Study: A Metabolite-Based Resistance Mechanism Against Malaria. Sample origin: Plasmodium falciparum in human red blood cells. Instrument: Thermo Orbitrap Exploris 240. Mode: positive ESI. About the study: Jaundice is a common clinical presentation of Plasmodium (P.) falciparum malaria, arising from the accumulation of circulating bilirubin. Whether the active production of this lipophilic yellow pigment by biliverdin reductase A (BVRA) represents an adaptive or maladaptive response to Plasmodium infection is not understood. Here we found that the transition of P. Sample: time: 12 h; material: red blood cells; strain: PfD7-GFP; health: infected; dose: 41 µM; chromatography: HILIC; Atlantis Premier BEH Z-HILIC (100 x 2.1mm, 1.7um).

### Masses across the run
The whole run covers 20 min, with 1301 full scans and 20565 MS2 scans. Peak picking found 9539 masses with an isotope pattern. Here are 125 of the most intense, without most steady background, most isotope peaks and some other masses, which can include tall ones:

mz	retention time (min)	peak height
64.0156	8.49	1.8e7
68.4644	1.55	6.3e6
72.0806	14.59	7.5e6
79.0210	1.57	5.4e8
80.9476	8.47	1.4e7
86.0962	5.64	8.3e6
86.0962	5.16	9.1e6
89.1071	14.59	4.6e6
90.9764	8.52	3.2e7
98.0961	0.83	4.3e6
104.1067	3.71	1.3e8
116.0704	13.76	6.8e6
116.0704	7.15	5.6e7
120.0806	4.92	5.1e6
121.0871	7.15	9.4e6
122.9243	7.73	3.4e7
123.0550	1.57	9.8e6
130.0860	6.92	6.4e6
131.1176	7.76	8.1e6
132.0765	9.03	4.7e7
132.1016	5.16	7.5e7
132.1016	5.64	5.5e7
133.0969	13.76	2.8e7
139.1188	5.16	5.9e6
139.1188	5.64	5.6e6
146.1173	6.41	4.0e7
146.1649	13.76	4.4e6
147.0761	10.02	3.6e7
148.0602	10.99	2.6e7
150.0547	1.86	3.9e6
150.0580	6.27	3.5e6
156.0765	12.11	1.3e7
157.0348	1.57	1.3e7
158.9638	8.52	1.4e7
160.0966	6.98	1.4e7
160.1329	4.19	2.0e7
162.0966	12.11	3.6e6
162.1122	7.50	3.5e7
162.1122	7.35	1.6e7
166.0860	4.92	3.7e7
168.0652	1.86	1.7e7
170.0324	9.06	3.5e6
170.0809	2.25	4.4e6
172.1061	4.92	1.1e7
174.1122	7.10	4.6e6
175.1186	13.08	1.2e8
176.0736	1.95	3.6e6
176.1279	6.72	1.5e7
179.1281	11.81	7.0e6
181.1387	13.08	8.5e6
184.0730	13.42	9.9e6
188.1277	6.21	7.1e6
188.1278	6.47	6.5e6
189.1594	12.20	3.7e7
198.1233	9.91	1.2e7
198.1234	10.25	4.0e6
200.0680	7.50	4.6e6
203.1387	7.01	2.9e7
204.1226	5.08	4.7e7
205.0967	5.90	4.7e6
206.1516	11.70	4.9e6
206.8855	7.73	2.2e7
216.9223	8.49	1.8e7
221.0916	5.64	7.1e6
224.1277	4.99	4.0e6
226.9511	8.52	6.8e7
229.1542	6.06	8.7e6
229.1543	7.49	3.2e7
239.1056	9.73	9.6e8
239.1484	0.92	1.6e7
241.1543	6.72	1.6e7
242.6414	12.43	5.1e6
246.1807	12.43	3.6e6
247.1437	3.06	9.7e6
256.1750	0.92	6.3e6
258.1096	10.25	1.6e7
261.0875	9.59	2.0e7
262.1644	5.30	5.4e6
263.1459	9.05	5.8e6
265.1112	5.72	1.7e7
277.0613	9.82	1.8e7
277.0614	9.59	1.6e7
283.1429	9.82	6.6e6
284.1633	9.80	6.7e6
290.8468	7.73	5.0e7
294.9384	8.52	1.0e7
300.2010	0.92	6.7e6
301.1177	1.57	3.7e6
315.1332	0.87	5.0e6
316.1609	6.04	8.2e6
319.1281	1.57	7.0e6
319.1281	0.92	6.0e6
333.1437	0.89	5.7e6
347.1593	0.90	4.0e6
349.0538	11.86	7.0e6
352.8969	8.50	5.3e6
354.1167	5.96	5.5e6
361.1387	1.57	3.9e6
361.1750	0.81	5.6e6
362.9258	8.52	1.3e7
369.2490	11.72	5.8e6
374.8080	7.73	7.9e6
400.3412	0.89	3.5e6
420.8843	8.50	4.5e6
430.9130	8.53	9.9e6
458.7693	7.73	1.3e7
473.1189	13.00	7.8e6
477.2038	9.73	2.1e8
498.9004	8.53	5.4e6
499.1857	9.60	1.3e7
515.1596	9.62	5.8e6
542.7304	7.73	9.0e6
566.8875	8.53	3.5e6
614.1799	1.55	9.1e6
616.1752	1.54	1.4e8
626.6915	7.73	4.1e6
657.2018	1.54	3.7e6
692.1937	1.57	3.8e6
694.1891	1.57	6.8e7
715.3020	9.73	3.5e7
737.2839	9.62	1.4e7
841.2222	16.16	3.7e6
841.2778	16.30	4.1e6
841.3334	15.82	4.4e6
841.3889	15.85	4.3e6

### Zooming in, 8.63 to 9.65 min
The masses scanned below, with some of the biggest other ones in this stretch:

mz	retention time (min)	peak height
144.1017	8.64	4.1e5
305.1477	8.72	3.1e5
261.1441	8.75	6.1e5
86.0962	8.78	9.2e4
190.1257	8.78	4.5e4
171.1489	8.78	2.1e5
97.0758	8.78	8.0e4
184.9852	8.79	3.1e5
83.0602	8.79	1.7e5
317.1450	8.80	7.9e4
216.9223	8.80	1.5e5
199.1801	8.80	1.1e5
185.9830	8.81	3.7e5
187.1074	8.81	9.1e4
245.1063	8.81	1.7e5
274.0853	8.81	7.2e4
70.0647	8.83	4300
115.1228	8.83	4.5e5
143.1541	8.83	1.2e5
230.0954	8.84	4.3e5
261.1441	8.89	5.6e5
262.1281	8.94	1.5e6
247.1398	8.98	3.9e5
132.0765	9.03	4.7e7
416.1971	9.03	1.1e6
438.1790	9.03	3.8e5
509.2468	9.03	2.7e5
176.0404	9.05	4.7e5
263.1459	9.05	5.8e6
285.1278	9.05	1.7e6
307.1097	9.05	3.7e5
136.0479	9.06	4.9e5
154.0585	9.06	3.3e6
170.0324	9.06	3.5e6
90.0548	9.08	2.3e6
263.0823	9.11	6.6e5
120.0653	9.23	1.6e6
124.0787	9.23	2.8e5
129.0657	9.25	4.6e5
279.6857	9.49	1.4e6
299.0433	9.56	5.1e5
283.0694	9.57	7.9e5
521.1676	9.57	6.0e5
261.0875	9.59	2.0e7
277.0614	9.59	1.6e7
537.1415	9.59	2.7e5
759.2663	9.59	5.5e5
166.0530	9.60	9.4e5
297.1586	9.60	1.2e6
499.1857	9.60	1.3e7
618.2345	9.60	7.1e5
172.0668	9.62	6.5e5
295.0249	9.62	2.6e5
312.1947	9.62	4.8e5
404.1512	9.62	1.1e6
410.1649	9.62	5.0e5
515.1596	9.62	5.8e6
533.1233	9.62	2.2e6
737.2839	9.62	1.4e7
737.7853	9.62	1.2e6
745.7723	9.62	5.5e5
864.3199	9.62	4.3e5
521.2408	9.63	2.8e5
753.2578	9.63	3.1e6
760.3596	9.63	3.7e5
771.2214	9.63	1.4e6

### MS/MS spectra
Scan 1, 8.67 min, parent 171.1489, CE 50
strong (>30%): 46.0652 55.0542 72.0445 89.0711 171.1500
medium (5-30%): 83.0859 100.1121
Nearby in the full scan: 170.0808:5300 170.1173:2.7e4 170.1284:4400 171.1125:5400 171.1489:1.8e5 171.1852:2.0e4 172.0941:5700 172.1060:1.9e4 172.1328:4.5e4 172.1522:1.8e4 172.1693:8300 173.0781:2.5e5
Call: Best structure, with high confidence: 3-Cyclohexyl-1,1-dimethylurea, CN(C)C(=O)NC1CCCCC1 (C9H18N2O, [M+H]+). Likely class: Organic carbonic acids and derivatives.
Chance of each structure for C9H18N2O [M+H]+:
- 3-Cyclohexyl-1,1-dimethylurea, CN(C)C(=O)NC1CCCCC1 92%
- something else 8%
Fragment ions:
- 46.0652 C2H8N+ (C7H11NO lost)
- 55.0542 C4H7+ (C5H12N2O lost)
- 72.0445 C3H6NO+ (C6H13N lost)
- 83.0859 C6H11+ (piece *C1CCCCC1)
- 89.0711 C3H9N2O+ (C6H10 lost)
- 100.1121 C6H14N+ (piece *NC1CCCCC1)
- 171.1500 C9H19N2O+ precursor

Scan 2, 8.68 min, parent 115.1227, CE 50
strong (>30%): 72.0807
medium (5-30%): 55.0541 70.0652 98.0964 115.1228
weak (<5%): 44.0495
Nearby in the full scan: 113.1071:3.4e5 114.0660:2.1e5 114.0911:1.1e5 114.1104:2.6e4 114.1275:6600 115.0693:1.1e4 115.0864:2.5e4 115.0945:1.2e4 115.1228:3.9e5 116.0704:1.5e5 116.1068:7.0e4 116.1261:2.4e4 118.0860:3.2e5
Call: Ion C6H15N2+, likely [M+H]+ of C6H14N2; structure open.
Chance of each structure for C6H14N2 [M+H]+:
- 2,4,5-trimethylimidazolidine, CC1NC(C)C(C)N1 5%
- 2-methyl-1,3-diazepane, CC1NCCCCN1 4%
- N'-ethenylbutane-1,4-diamine, C=CNCCCCN 4%
- 2-(aziridin-1-yl)-2-methylpropan-1-amine, CC(C)(CN)N1CC1 3%
- something else 84%
Fragment ions:
- 44.0495 C2H6N+ (C4H9N lost)
- 55.0541 C4H7+ (C2H8N2 lost)
- 70.0652 C4H8N+ (C2H7N lost)
- 72.0807 C4H10N+ (C2H5N lost)
- 98.0964 C6H12N+ (NH3 lost)
- 115.1228 C6H15N2+ precursor

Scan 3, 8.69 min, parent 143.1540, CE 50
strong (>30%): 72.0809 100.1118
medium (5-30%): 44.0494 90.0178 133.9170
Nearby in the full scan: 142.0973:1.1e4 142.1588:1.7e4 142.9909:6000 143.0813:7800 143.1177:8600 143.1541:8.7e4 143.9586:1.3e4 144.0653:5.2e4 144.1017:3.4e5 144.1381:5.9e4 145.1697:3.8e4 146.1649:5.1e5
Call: Composition C8H19N2+; not identified further.
Fragment ions:
- 44.0494 C2H6N+ (C6H13N lost)
- 72.0809 C4H10N+ (C4H9N lost)
- 100.1118 C6H14N+ (C2H5N lost)

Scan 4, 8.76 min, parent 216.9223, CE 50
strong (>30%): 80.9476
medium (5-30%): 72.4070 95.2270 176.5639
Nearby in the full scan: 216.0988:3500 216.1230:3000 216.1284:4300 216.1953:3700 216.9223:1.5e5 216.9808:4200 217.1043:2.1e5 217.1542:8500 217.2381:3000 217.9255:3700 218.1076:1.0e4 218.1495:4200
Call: Probably not a sample metabolite as such: salt cluster ion, C2H2O4ClNa4+. This scan alone may not settle the call. The spectrum may be mixed.

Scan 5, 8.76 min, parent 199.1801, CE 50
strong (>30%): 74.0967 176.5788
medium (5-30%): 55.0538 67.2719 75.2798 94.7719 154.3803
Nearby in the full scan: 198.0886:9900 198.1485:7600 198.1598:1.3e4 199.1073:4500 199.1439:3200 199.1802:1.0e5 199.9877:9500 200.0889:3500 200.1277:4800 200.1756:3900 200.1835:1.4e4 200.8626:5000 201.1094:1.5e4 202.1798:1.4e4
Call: Composition C11H23N2O+; not identified further. This scan alone may not settle the call. Some main peaks are unassigned, so the spectrum may be mixed.

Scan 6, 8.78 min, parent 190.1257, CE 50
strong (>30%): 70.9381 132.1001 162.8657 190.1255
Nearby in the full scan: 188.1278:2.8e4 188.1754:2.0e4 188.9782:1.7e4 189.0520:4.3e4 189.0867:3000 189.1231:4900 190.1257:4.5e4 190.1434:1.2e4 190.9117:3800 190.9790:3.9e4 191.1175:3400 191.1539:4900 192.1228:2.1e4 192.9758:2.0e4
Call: Ion formula probably C9H20NOS+. Some main peaks are unassigned, so the spectrum may be mixed.

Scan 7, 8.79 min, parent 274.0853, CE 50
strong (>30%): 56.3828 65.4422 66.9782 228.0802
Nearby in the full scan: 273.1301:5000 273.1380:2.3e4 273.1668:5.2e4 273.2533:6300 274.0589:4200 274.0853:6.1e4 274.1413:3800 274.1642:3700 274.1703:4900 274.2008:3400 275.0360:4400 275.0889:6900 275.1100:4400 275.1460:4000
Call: Ion formula probably C10H16N3O4S+. This scan alone may not settle the call. Some main peaks are unassigned, so the spectrum may be mixed.

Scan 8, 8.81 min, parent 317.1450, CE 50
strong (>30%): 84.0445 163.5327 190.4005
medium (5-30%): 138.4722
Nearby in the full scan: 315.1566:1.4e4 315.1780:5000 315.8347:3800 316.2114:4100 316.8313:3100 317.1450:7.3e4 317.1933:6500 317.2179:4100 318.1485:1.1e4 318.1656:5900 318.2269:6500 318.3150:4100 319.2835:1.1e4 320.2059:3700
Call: Composition C12H21N4O6+; not identified further. This scan alone may not settle the call.
Chance of each structure for C12H20N4O6 [M+H]+:
- CC(=O)NC(CCC(N)=O)C(=O)NC(CCC(N)=O)C(=O)O 7%
- NC(=O)CCN(O)C1CCC(=O)OC(C(N)=O)CCNC1=O 3%
- something else 90%
Fragment ions:
- 84.0445 C4H6NO+

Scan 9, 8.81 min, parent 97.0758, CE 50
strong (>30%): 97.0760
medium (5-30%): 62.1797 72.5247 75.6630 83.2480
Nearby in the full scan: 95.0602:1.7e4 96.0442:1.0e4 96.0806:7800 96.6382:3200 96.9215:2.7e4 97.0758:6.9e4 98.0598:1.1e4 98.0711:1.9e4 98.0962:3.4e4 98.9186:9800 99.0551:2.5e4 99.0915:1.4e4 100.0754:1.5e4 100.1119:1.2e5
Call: Composition C5H9N2+; not identified further. This scan alone may not settle the call.

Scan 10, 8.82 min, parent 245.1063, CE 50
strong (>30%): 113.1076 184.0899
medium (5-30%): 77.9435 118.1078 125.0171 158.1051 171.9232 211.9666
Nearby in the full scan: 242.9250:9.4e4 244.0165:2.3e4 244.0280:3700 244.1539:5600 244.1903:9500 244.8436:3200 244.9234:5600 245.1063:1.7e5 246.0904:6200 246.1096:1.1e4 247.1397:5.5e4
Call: Composition C9H17N4O2S+; not identified further. This scan alone may not settle the call.
Fragment ions:
- 113.1076 C6H13N2+ (C3H4N2O2S lost)
- 125.0171 C5H5N2S+ (C4H12N2O2 lost)
- 184.0899 C8H14N3S+ (CH3NO2 lost)

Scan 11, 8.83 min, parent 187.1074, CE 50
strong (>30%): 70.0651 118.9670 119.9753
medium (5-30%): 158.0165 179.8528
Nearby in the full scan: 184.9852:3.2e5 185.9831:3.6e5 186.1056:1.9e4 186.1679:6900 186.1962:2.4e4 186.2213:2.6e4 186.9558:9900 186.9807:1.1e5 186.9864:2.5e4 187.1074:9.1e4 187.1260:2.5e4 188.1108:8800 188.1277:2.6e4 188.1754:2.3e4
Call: Ion C8H15N2O3+, likely [M+H]+ of C8H14N2O3; structure open. Some main peaks are unassigned, so the spectrum may be mixed. The spectrum may be mixed.

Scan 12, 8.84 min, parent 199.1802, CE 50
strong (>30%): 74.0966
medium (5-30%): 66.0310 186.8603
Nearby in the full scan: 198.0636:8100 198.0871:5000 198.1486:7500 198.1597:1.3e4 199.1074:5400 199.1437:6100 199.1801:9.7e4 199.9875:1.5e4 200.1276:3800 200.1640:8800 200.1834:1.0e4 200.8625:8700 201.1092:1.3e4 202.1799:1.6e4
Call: Ion C11H23N2O+, likely [M+H]+ of C11H22N2O; structure open.
Fragment ions:
- 74.0966 C4H12N+ (C7H11NO lost)

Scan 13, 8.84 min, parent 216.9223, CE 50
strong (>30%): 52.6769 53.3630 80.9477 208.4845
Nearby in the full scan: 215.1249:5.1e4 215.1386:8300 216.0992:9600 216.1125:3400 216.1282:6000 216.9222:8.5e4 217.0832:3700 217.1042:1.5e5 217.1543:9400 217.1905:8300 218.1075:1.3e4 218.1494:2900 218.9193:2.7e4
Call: Probably not a sample metabolite as such: salt cluster ion, C2H2O4ClNa4+. This scan alone may not settle the call. The spectrum may be mixed.

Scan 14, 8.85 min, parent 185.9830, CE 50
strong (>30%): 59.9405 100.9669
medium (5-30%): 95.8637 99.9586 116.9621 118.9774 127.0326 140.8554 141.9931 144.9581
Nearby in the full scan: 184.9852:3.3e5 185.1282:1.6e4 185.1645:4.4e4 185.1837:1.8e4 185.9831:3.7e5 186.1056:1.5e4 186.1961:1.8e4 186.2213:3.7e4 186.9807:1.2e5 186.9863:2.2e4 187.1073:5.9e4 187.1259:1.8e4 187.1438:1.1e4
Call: Likely inorganic or metal-containing ion.

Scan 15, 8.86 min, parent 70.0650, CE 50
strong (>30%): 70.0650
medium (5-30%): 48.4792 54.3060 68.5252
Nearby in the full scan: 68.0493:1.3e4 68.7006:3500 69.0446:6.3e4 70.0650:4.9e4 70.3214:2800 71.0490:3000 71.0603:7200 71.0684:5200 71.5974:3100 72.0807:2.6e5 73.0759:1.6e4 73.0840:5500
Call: Ion formula probably C4H8N+. May be an in-source fragment.

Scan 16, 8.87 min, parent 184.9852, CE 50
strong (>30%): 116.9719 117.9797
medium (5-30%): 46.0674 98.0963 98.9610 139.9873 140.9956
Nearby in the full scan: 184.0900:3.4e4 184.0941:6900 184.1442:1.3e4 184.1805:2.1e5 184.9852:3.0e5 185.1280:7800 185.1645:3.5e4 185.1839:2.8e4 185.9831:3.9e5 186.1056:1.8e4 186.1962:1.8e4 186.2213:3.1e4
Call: Likely inorganic or metal-containing ion.

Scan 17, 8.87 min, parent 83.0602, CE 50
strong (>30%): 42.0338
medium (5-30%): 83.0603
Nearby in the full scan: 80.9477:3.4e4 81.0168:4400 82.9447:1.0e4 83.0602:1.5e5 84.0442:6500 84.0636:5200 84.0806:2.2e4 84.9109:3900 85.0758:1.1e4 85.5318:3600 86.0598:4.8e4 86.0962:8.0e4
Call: Composition C4H7N2+; not identified further. This scan alone may not settle the call.
Fragment ions:
- 42.0338 C2H4N+ (C2H3N lost)
- 83.0603 C4H7N2+ precursor

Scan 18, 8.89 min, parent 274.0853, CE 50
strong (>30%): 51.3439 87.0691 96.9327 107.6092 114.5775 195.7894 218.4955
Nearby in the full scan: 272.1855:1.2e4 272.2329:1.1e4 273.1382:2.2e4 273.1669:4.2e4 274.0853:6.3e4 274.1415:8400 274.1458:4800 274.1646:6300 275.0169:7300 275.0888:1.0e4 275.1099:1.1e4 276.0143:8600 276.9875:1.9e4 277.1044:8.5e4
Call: Ion formula probably C10H16N3O4S+. This scan alone may not settle the call. Some main peaks are unassigned, so the spectrum may be mixed.

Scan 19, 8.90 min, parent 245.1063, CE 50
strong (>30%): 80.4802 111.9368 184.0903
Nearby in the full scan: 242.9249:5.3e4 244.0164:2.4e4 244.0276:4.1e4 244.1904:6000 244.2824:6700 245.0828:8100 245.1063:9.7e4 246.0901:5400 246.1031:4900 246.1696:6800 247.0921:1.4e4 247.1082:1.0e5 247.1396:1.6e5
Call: Composition C9H17N4O2S+; not identified further. This scan alone may not settle the call.
Fragment ions:
- 184.0903 C8H14N3S+ (CH3NO2 lost)

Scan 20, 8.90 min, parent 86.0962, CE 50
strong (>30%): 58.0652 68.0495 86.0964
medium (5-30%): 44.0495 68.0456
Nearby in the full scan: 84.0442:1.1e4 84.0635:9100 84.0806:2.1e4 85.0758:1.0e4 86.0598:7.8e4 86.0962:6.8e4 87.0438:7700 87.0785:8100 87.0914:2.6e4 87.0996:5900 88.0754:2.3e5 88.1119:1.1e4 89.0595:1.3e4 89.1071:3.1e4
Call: Ion C5H12N+, likely [M+H]+ of C5H11N; structure open. The spectrum may be mixed.

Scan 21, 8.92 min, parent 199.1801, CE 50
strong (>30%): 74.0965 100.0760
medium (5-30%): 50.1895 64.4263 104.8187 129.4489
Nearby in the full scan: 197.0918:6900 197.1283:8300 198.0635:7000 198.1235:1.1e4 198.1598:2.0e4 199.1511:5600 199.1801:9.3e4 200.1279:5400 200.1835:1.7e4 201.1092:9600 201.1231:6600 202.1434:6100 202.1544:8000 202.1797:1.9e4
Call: Ion C11H23N2O+, likely [M+H]+ of C11H22N2O; structure open.
Chance of each structure for C11H22N2O [M+H]+:
- 3-cyclohexyl-1,1-diethylurea, CCN(CC)C(=O)NC1CCCCC1 22%
- something else 78%
Fragment ions:
- 74.0965 C4H12N+ (C7H11NO lost)
- 100.0760 C5H10NO+ (C6H13N lost)

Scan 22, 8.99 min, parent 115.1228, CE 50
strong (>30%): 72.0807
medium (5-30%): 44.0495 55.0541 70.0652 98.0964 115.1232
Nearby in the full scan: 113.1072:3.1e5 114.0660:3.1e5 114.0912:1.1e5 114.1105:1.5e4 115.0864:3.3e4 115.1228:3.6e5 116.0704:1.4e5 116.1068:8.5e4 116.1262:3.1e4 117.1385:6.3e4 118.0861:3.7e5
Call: Ion C6H15N2+, likely [M+H]+ of C6H14N2; structure open.
Chance of each structure for C6H14N2 [M+H]+:
- 2,4,5-trimethylimidazolidine, CC1NC(C)C(C)N1 5%
- 2-methyl-1,3-diazepane, CC1NCCCCN1 4%
- N'-ethenylbutane-1,4-diamine, C=CNCCCCN 4%
- 2-(aziridin-1-yl)-2-methylpropan-1-amine, CC(C)(CN)N1CC1 3%
- something else 84%
Fragment ions:
- 44.0495 C2H6N+ (C4H9N lost)
- 55.0541 C4H7+ (C2H8N2 lost)
- 70.0652 C4H8N+ (C2H7N lost)
- 72.0807 C4H10N+ (C2H5N lost)
- 98.0964 C6H12N+ (NH3 lost)
- 115.1232 C6H15N2+ precursor

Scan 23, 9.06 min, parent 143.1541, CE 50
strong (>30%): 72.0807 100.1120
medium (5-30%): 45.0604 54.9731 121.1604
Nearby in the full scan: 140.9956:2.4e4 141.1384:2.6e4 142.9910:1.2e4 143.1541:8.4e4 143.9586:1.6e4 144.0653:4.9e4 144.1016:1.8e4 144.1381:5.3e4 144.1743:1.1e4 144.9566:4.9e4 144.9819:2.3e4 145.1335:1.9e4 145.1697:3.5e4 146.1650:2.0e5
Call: Composition C8H19N2+; not identified further.
Fragment ions:
- 72.0807 C4H10N+ (C4H9N lost)
- 100.1120 C6H14N+ (C2H5N lost)

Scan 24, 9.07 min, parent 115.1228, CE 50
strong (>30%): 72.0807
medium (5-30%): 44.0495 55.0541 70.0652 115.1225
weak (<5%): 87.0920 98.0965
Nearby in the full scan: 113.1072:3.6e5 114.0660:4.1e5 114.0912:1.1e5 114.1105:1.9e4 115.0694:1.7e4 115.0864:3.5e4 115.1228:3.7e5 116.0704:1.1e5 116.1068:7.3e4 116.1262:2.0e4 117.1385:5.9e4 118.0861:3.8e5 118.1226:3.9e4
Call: Ion C6H15N2+, likely [M+H]+ of C6H14N2; structure open.
Chance of each structure for C6H14N2 [M+H]+:
- 2,4,5-trimethylimidazolidine, CC1NC(C)C(C)N1 5%
- 2-methyl-1,3-diazepane, CC1NCCCCN1 4%
- N'-ethenylbutane-1,4-diamine, C=CNCCCCN 4%
- 2-(aziridin-1-yl)-2-methylpropan-1-amine, CC(C)(CN)N1CC1 3%
- something else 84%
Fragment ions:
- 44.0495 C2H6N+ (C4H9N lost)
- 55.0541 C4H7+ (C2H8N2 lost)
- 70.0652 C4H8N+ (C2H7N lost)
- 72.0807 C4H10N+ (C2H5N lost)
- 87.0920 C4H11N2+ (C2H4 lost)
- 98.0965 C6H12N+ (NH3 lost)
- 115.1225 C6H15N2+ precursor

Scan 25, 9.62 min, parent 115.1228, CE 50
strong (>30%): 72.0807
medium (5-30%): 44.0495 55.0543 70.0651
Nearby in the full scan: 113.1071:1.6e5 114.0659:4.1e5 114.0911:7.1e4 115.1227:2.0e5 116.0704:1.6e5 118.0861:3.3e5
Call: Ion C6H15N2+, likely [M+H]+ of C6H14N2; structure open.
Chance of each structure for C6H14N2 [M+H]+:
- 2,4,5-trimethylimidazolidine, CC1NC(C)C(C)N1 5%
- 2-methyl-1,3-diazepane, CC1NCCCCN1 4%
- N'-ethenylbutane-1,4-diamine, C=CNCCCCN 4%
- 2-(aziridin-1-yl)-2-methylpropan-1-amine, CC(C)(CN)N1CC1 3%
- something else 84%
Fragment ions:
- 44.0495 C2H6N+ (C4H9N lost)
- 55.0543 C4H7+ (C2H8N2 lost)
- 70.0651 C4H8N+ (C2H7N lost)
- 72.0807 C4H10N+ (C2H5N lost)

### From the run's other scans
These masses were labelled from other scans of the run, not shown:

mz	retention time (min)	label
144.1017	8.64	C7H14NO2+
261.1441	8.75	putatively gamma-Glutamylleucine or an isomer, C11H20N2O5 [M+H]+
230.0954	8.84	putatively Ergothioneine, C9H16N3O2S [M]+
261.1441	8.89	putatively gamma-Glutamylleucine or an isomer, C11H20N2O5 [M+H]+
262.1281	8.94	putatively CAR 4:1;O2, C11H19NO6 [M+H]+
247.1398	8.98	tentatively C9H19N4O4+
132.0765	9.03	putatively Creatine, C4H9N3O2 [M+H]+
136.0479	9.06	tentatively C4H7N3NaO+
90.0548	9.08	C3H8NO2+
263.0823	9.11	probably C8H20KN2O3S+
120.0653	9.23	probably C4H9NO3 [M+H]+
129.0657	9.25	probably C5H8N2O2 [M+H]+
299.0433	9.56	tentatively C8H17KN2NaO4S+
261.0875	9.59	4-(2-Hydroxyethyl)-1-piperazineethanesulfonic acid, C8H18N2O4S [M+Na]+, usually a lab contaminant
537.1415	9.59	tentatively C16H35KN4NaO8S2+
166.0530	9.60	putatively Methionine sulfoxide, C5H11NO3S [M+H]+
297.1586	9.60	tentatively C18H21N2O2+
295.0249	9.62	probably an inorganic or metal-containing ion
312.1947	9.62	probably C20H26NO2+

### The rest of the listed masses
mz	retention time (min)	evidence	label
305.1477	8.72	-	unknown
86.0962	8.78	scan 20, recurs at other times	probably C5H11N [M+H]+ (the spectrum may be mixed) (perhaps background, or a peak's tail)
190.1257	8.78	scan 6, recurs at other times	tentatively C9H20NOS+ (the spectrum may be mixed) (perhaps background, or a peak's tail)
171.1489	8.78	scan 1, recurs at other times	3-Cyclohexyl-1,1-dimethylurea, C9H18N2O [M+H]+ (perhaps background, or a peak's tail)
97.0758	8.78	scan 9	probably C5H9N2+
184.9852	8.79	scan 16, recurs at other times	probably an inorganic or metal-containing ion (perhaps background, or a peak's tail)
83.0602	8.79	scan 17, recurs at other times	probably C4H7N2+ (perhaps background, or a peak's tail)
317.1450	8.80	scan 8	probably C12H21N4O6+
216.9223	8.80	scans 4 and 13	probably a salt cluster ion
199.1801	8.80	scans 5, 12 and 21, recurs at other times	probably C11H22N2O [M+H]+ (perhaps background, or a peak's tail)
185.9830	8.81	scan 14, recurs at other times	probably an inorganic or metal-containing ion (perhaps background, or a peak's tail)
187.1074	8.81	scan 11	probably C8H14N2O3 [M+H]+ (the spectrum may be mixed)
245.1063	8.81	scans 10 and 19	probably C9H17N4O2S+
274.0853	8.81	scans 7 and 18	tentatively C10H16N3O4S+ (the spectrum may be mixed)
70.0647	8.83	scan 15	tentatively C4H8N+
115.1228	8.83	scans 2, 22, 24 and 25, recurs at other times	probably C6H14N2 [M+H]+ (perhaps background, or a peak's tail)
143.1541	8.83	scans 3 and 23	C8H19N2+
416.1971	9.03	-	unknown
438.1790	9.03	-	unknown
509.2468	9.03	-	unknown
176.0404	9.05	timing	probably [M+2Na-H]+ of the molecule that gives 132.0765 (putatively Creatine)
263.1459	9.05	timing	probably [2M+H]+ of the molecule that gives 132.0765 (putatively Creatine)
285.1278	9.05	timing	probably [2M+Na]+ of the molecule that gives 132.0765 (putatively Creatine)
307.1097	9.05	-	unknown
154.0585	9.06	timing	probably [M+Na]+ of the molecule that gives 132.0765 (putatively Creatine)
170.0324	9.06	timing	probably [M+K]+ of the molecule that gives 132.0765 (putatively Creatine)
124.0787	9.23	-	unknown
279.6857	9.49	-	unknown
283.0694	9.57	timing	probably [M+2Na-H]+ of the molecule that gives 261.0875 (C8H18N2O4S), usually a lab contaminant
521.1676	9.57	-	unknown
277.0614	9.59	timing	probably [M+K]+ of the molecule that gives 261.0875 (C8H18N2O4S), usually a lab contaminant
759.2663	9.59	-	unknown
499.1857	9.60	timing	probably [2M+Na]+ of the molecule that gives 261.0875 (C8H18N2O4S), usually a lab contaminant
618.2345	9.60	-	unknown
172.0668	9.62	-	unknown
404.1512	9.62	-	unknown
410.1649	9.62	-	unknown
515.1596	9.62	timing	probably [2M+K]+ of the molecule that gives 261.0875 (C8H18N2O4S), usually a lab contaminant
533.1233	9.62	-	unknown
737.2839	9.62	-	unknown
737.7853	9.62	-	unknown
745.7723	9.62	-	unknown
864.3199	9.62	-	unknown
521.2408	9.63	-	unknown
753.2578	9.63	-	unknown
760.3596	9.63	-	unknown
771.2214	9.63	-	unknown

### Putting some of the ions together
- At 9.03 min, 6 masses probably come from one molecule, putatively Creatine (C4H9N3O2): 132.0765 [M+H]+, 154.0585 [M+Na]+, 170.0324 [M+K]+, 176.0404 [M+2Na-H]+, 263.1459 [2M+H]+ and 285.1278 [2M+Na]+.
- At 9.59 min, 5 masses probably come from one molecule, 4-(2-Hydroxyethyl)-1-piperazineethanesulfonic acid (C8H18N2O4S), usually a lab contaminant: 261.0875 [M+Na]+, 277.0614 [M+K]+, 283.0694 [M+2Na-H]+, 499.1857 [2M+Na]+ and 515.1596 [2M+K]+.